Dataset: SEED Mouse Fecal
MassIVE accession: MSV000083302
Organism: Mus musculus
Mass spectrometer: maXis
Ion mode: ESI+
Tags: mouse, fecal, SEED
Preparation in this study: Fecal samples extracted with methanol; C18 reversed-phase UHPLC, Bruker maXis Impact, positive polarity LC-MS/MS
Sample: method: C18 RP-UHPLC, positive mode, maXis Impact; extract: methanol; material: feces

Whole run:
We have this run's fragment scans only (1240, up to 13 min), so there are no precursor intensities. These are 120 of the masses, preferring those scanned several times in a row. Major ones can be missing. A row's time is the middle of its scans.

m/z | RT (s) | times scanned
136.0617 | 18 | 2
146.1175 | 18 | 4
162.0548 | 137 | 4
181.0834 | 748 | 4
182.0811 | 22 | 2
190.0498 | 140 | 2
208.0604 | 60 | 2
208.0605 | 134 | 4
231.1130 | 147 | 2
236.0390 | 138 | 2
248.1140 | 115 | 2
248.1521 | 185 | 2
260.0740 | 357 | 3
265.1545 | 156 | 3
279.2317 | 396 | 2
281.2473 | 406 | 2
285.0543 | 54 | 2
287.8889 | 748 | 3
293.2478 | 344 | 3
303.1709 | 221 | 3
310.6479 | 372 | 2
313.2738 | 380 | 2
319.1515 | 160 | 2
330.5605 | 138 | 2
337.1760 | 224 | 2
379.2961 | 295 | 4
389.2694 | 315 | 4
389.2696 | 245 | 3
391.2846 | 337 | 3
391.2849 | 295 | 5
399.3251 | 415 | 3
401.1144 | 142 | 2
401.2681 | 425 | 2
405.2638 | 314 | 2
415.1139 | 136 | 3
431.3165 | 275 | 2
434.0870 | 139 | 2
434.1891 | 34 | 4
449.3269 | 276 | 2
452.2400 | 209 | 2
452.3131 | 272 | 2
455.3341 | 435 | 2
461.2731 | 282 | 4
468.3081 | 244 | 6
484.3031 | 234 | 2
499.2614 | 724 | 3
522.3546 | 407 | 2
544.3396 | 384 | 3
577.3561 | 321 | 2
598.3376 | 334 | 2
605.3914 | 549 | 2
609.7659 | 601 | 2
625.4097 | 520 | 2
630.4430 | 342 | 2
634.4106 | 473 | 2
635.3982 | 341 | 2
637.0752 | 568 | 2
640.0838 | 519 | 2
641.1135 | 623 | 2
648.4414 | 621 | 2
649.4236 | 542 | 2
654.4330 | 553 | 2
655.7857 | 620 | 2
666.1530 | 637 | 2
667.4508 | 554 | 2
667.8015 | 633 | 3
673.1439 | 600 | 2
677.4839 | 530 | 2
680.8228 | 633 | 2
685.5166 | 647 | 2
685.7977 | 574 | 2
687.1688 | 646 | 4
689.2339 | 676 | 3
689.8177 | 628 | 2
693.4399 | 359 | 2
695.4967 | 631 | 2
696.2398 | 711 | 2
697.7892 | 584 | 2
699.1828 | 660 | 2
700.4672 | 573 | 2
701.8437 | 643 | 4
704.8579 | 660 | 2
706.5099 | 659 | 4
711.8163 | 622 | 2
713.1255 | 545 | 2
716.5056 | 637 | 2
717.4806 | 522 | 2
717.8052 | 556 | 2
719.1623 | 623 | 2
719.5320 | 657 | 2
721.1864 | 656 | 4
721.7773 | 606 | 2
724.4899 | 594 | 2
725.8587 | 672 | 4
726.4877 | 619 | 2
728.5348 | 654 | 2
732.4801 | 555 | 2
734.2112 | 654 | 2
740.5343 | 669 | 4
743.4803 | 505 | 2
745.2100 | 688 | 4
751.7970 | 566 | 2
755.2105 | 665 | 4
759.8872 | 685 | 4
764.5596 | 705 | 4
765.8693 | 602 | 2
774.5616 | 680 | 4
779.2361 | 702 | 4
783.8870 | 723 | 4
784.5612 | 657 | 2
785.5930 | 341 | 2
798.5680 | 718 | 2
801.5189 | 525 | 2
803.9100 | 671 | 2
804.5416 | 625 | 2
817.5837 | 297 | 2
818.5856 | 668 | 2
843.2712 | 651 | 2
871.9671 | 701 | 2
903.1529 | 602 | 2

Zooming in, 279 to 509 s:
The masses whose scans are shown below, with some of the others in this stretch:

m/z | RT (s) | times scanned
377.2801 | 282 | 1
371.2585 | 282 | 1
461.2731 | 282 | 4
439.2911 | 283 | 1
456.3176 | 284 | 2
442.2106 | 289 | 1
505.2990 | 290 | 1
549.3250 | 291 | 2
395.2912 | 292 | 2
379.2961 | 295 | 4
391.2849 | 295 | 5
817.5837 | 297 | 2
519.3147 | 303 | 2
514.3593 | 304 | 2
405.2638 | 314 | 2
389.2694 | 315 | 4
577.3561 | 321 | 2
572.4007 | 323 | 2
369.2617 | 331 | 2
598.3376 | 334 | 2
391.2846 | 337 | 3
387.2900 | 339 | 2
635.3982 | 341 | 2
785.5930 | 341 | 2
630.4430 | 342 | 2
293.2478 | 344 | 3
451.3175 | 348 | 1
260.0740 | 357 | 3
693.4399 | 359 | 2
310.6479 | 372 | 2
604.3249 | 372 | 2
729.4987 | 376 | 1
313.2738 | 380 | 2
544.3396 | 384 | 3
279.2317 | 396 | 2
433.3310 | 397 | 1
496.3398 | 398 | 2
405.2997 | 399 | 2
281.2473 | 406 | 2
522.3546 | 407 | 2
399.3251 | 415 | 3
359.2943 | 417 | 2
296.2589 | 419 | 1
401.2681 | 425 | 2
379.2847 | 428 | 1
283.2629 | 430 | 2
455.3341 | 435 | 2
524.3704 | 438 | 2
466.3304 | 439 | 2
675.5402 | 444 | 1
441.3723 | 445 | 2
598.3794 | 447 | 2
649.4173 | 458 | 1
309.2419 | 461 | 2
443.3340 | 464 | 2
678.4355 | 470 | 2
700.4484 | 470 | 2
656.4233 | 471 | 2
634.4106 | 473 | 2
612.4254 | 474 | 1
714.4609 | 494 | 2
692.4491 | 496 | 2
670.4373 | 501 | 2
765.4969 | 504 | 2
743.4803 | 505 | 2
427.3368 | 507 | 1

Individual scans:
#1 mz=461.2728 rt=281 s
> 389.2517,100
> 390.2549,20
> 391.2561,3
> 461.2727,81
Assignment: [M+Na]+ of C21H42O9; a weak lead is CCCCCCOCCOCCOCCOCCOCCOCCOCCC(=O)O or something close to it. Class: Carboxylic acids and derivatives.
Candidates for C21H42O9 [M+Na]+, with the chance of each: CCCCCCOCCOCCOCCOCCOCCOCCOCCC(=O)O, p=0.38; CC(O)COC(C)COC(C)COC(C)COC(C)COC(C)COCCC(=O)O, p=0.17; CC(O)COC(C)COC(C)COC(C)COC(C)COC(C)COC(C)C(=O)O (in silico), p=0.03; not listed, p=0.42

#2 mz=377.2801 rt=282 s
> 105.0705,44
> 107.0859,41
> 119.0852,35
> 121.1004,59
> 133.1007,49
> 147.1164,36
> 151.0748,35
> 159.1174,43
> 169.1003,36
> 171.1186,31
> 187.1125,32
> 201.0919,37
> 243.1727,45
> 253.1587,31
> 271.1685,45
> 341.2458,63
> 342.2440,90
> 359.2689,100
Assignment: Best ion formula, uncertain: C22H37N2O3+.
Assigned peaks: 359.2689 C22H35N2O2+ loss of H2O; 342.2440 C22H32NO2+ loss of H2O + NH3; 201.0919 C13H13O2+; 187.1125 C13H15O+; 169.1003 C13H13+; 159.1174 C12H15+; 151.0748 C9H11O2+; 147.1164 C11H15+; 133.1007 C10H13+; 121.1004 C9H13+; 119.0852 C9H11+; 107.0859 C8H11+; 105.0705 C8H9+
Candidates for C22H36N2O3 [M+H]+, with the chance of each: CNC1C=C2CC(OC)(OC)CCC2(C)C2C(O)CC3(C)C(=N)CCC3C12, p=0.08; CNC1C=C2C(OC)C(OC)CCC2(C)C2C(O)CC3(C)C(=N)CCC3C12, p=0.04; not listed, p=0.88

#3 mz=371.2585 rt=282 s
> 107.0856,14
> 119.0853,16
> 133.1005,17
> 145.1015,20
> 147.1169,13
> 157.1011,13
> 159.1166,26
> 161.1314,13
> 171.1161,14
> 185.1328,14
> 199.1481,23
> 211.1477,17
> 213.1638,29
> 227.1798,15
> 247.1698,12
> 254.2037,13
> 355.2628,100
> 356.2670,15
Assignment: The ion is C24H35O3+.
Assigned peaks: 254.2037 C19H26+•; 247.1698 C16H23O2+; 227.1798 C17H23+; 213.1638 C16H21+; 211.1477 C16H19+; 199.1481 C15H19+; 185.1328 C14H17+; 171.1161 C13H15+; 159.1166 C12H15+; 157.1011 C12H13+; 147.1169 C11H15+; 145.1015 C11H13+; 133.1005 C10H13+; 119.0853 C9H11+; 107.0856 C8H11+

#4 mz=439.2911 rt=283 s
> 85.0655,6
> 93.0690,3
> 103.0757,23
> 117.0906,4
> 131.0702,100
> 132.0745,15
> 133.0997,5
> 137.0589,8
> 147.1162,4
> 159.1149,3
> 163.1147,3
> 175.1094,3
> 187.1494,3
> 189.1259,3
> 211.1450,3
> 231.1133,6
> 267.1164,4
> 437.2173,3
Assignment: Elutes with scan 1, and together they fit one molecule, C21H42O9, as [M+Na]+ there and [M+H]+ here. Without that clue: Low-mass fragments fit 131.0702 C6H11O3+, 103.0757 C5H11O2+, 85.0655 C5H9O+. No formula scored well. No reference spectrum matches.

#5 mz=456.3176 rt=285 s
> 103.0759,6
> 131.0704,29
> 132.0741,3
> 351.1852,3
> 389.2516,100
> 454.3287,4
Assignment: Comes out with scan 1, and together they fit one molecule, C21H42O9, as [M+Na]+ there and [M+NH4]+ here. That would make the ion C21H46NO9+.
Assigned peaks: 389.2516 C20H37O7+; 131.0704 C6H11O3+; 103.0759 C5H11O2+

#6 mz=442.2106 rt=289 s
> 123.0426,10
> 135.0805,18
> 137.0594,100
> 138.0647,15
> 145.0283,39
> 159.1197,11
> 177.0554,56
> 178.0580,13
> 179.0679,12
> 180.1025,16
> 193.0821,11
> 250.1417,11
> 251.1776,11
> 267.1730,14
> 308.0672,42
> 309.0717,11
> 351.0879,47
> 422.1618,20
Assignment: Low-mass fragments fit 135.0805 C9H11O+. No formula scored well. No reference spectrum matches.

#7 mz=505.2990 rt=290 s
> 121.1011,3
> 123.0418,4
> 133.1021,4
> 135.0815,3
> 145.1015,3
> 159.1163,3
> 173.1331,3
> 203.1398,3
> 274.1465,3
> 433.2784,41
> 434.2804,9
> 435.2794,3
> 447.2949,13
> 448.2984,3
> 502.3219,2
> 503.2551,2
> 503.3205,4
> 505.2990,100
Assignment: Low-mass fragments fit 173.1331 C13H17+, 159.1163 C12H15+, 145.1015 C11H13+, 121.1011 C9H13+. No formula scored well. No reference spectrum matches.

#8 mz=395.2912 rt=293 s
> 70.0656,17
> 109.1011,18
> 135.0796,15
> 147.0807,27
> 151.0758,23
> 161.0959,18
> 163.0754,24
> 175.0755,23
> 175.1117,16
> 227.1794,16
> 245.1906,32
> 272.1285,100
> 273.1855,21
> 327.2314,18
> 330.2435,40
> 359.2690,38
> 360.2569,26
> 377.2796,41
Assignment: Ion C22H39N2O4+, likely [M+H]+ of C22H38N2O4; structure open. This scan alone may not settle the call.
Assigned peaks: 377.2796 C22H37N2O3+ loss of H2O; 359.2690 C22H35N2O2+ loss of 2 H2O; 330.2435 C21H32NO2+; 245.1906 C17H25O+; 175.1117 C12H15O+; 175.0755 C11H11O2+; 163.0754 C10H11O2+; 161.0959 C11H13O+; 151.0758 C9H11O2+; 147.0807 C10H11O+; 135.0796 C9H11O+; 109.1011 C8H13+; 70.0656 C4H8N+

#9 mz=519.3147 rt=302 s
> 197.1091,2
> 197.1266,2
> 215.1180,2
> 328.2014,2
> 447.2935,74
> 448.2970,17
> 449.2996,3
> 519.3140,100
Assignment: Best ion formula, uncertain: C24H48NaO10+. Another ion of the same compound would help confirm this.

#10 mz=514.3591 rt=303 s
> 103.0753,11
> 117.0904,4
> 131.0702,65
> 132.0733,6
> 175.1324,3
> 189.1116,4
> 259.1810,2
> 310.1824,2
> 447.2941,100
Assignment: Ion C24H52NO10+, likely [M+NH4]+ of C24H48O10; structure open. This scan alone may not settle the call.
Assigned peaks: 447.2941 C23H43O8+; 131.0702 C6H11O3+; 103.0753 C5H11O2+
Candidates for C24H48O10 [M+NH4]+, with the chance of each: CC(O)COC(C)COC(C)COC(C)COC(C)COC(C)COC(C)COC(C)C(=O)O (in silico), p=0.13; not listed, p=0.87

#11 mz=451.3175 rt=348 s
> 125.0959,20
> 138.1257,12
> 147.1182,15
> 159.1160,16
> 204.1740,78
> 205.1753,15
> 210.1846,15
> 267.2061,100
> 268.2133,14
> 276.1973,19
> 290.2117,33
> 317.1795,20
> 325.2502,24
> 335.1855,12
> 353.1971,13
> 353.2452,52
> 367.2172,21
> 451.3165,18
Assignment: Best ion formula, uncertain: C25H43N2O5+. This scan alone may not settle the call.
Assigned peaks: 451.3165 C25H43N2O5+ (precursor); 353.2452 C19H33N2O4+ loss of C6H10O; 335.1855 C19H27O5+; 325.2502 C18H33N2O3+; 290.2117 C18H28NO2+; 267.2061 C15H27N2O2+; 210.1846 C13H24NO+; 204.1740 C14H22N+; 159.1160 C12H15+; 125.0959 C8H13O+

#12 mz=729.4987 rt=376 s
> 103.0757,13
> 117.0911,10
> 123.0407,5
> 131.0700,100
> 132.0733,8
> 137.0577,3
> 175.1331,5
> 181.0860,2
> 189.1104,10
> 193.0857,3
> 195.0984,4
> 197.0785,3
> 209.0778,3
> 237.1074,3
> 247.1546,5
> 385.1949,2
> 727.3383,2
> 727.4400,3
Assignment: Best ion formula, uncertain: C36H73O14+. Another ion of the same compound would help confirm this.
Assigned peaks: 247.1546 C12H23O5+; 175.1331 C9H19O3+; 131.0700 C6H11O3+; 117.0911 C6H13O2+; 103.0757 C5H11O2+

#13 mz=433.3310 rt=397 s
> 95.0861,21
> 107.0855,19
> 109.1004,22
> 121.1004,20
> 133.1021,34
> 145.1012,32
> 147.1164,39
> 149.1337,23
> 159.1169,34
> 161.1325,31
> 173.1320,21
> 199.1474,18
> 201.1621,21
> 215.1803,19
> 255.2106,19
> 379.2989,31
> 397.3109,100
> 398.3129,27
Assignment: The ion is C27H45O4+.
Assigned peaks: 397.3109 C27H41O2+ loss of 2 H2O; 379.2989 C27H39O+ loss of 3 H2O; 255.2106 C19H27+; 215.1803 C16H23+; 199.1474 C15H19+; 173.1320 C13H17+; 161.1325 C12H17+; 159.1169 C12H15+; 147.1164 C11H15+; 145.1012 C11H13+; 133.1021 C10H13+; 121.1004 C9H13+; 109.1004 C8H13+; 107.0855 C8H11+; 95.0861 C7H11+

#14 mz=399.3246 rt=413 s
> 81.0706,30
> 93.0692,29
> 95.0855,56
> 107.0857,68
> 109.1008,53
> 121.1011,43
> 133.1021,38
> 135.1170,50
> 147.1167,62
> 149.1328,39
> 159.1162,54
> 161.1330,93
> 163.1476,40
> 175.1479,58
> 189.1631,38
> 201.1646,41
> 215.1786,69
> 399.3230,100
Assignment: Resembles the [M+H-H2O]+ spectrum of 26-Hydroxycholesterol (CC(CO)CCCC(C)C1CCC2C3CC=C4CC(O)CCC4(C)C3CCC12C, m/z 385.3465); the precursor differs by +O -H2. 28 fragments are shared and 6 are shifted. Ion formula C27H43O2+. Probably CH2 oxidized to a carbonyl; the site is not known. The scaffold is a hypothesis.
Assigned peaks: 399.3230 C27H43O2+ (precursor); 215.1786 C16H23+; 201.1646 C15H21+; 189.1631 C14H21+; 175.1479 C13H19+; 163.1476 C12H19+; 161.1330 C12H17+; 159.1162 C12H15+; 149.1328 C11H17+; 147.1167 C11H15+; 135.1170 C10H15+; 133.1021 C10H13+; 121.1011 C9H13+; 109.1008 C8H13+; 107.0857 C8H11+; 95.0855 C7H11+

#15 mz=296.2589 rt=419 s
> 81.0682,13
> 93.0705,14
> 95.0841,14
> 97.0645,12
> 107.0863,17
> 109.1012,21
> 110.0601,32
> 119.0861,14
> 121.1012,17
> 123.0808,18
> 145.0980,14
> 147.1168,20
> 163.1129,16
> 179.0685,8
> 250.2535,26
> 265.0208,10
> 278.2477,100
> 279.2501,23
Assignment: The ion is C18H34NO2+.
Assigned peaks: 278.2477 C18H32NO+ loss of H2O; 250.2535 C17H32N+ loss of CH2O2; 147.1168 C11H15+; 123.0808 C8H11O+; 121.1012 C9H13+; 119.0861 C9H11+; 110.0601 C6H8NO+; 109.1012 C8H13+; 107.0863 C8H11+; 97.0645 C6H9O+; 93.0705 C7H9+

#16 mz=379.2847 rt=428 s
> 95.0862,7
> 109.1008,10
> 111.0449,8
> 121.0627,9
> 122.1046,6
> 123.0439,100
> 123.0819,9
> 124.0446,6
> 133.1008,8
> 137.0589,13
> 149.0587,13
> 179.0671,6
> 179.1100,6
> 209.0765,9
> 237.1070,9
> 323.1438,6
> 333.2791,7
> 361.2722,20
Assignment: The ion is C23H39O4+.
Assigned peaks: 361.2722 C23H37O3+ loss of H2O; 333.2791 C22H37O2+ loss of CH2O2; 137.0589 C8H9O2+; 133.1008 C10H13+; 123.0439 C7H7O2+; 111.0449 C6H7O2+; 109.1008 C8H13+; 95.0862 C7H11+

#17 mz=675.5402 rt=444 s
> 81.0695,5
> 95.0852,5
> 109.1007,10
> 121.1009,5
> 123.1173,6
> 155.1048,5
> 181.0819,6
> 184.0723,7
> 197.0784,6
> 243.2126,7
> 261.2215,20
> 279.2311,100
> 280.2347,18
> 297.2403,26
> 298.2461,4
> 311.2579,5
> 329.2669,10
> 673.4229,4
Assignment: Low-mass fragments fit 123.1173 C9H15+, 109.1007 C8H13+, 95.0852 C7H11+. No formula scored well. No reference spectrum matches.

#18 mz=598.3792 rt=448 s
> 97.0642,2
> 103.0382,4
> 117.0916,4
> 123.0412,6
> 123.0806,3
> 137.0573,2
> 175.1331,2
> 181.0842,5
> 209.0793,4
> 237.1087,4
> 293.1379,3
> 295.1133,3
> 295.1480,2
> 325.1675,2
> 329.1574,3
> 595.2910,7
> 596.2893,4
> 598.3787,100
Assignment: Low-mass fragments fit 123.0806 C8H11O+, 117.0916 C6H13O2+, 103.0382 C4H7O3+. No formula scored well. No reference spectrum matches.

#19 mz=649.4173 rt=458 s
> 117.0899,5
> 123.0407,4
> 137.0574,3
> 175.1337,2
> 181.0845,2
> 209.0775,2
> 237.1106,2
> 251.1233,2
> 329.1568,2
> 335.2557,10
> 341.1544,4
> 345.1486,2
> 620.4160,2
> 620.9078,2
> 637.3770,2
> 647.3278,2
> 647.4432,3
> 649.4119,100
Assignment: No formula scored well. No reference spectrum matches.

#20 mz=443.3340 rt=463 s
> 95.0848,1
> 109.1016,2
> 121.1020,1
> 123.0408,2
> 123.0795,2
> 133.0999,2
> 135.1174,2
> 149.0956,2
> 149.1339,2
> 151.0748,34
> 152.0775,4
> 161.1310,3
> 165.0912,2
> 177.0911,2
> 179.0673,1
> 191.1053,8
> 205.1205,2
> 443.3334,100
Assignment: Low-mass fragments fit 135.1174 C10H15+. No formula scored well. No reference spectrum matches.

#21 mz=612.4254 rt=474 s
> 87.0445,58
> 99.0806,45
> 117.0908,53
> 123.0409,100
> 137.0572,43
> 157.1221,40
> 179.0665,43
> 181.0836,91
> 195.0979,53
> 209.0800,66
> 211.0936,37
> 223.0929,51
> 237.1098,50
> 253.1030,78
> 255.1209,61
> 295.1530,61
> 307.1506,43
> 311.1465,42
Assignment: Low-mass fragments fit 99.0806 C6H11O+, 87.0445 C4H7O2+. No formula scored well. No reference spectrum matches.

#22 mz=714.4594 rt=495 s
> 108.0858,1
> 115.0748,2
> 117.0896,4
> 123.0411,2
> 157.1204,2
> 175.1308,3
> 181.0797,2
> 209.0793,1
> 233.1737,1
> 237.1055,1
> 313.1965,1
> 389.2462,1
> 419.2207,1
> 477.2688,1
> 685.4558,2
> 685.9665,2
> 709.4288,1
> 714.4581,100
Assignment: No formula scored well. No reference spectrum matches.

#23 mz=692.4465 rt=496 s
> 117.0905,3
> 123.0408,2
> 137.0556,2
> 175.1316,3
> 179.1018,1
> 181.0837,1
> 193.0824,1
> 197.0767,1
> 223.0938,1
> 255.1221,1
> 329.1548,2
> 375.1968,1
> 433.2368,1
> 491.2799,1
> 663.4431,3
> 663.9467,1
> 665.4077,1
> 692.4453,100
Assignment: No formula scored well. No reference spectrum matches.

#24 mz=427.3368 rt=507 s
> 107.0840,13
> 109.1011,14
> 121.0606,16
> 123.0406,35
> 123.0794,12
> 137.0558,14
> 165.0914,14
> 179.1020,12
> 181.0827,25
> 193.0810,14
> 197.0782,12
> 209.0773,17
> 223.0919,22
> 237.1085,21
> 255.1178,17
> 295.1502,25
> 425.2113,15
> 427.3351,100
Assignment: Low-mass fragments fit 109.1011 C8H13+. No formula scored well. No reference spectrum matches.

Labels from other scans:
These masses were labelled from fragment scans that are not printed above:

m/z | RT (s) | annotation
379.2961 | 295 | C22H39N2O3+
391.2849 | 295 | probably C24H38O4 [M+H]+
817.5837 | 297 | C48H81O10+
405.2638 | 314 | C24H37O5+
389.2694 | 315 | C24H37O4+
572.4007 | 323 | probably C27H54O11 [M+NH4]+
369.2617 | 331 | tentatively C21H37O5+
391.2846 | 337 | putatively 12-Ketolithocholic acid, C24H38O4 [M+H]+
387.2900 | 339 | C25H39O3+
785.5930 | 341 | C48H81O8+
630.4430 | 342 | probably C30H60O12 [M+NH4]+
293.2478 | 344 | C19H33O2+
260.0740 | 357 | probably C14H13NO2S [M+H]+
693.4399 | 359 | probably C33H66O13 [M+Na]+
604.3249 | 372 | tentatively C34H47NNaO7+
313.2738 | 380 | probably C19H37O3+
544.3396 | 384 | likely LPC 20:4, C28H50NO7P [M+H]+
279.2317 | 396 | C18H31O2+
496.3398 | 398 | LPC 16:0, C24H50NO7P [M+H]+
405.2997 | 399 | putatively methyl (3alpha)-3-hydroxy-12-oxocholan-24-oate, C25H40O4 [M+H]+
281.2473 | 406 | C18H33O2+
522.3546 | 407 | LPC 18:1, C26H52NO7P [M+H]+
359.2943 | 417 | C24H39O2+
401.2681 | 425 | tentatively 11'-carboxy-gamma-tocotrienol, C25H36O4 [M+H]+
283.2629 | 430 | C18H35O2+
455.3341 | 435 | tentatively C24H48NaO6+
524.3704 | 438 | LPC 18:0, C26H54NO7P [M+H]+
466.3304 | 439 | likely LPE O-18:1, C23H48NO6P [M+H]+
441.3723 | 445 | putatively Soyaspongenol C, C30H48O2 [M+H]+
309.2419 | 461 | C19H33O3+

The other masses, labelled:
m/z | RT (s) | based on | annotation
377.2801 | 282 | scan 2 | tentatively C22H37N2O3+
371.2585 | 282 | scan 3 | C24H35O3+
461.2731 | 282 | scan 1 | tentatively CCCCCCOCCOCCOCCOCCOCCOCCOCCC(=O)O or an isomer, C21H42O9 [M+Na]+, usually a lab contaminant
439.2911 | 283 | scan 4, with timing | probably [M+H]+ of the molecule that gives 461.2731 (tentatively CCCCCCOCCOCCOCCOCCOCCOCCOCCC(=O)O or an isomer), usually a lab contaminant
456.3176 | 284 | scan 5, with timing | probably [M+NH4]+ of the molecule that gives 461.2731 (tentatively CCCCCCOCCOCCOCCOCCOCCOCCOCCC(=O)O or an isomer), usually a lab contaminant
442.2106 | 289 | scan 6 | unlabelled
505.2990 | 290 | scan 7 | unlabelled
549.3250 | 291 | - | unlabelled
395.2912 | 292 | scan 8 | probably C22H38N2O4 [M+H]+
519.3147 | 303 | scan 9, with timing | probably [M+Na]+ of the molecule that gives 514.3593 (C24H48O10)
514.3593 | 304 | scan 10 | probably C24H48O10 [M+NH4]+
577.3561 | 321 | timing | probably [M+Na]+ of the molecule that gives 572.4007 (C27H54O11)
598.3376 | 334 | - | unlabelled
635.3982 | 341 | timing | probably [M+Na]+ of the molecule that gives 630.4430 (C30H60O12)
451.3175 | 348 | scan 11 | tentatively C25H43N2O5+
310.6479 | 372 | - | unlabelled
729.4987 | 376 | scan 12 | tentatively C36H73O14+
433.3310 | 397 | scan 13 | C27H45O4+
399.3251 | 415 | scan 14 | C27H43O2+
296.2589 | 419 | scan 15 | C18H34NO2+
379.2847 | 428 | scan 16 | C23H39O4+
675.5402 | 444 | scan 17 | unlabelled
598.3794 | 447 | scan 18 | unlabelled
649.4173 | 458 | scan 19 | unlabelled
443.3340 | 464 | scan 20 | unlabelled
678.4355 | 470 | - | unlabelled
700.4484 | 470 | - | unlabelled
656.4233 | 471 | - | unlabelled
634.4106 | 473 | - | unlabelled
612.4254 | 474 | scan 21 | unlabelled
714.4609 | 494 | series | likely a PEG-type polymer or detergent, in a series with steps of C2H4O
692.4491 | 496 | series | likely a PEG-type polymer or detergent, in a series with steps of C2H4O
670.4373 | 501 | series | likely a PEG-type polymer or detergent, in a series with steps of C2H4O
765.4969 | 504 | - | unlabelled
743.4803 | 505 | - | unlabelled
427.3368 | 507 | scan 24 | unlabelled

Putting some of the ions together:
- At 282 s, 3 masses probably come from one molecule, tentatively CCCCCCOCCOCCOCCOCCOCCOCCOCCC(=O)O or an isomer (C21H42O9), usually a lab contaminant: 461.2731 [M+Na]+, 439.2911 [M+H]+ and 456.3176 [M+NH4]+.
- At 304 s, 2 masses probably come from one molecule, C24H48O10: 514.3593 [M+NH4]+ and 519.3147 [M+Na]+.
- At 323 s, 2 masses probably come from one molecule, C27H54O11: 572.4007 [M+NH4]+ and 577.3561 [M+Na]+.
- At 342 s, 2 masses probably come from one molecule, C30H60O12: 630.4430 [M+NH4]+ and 635.3982 [M+Na]+.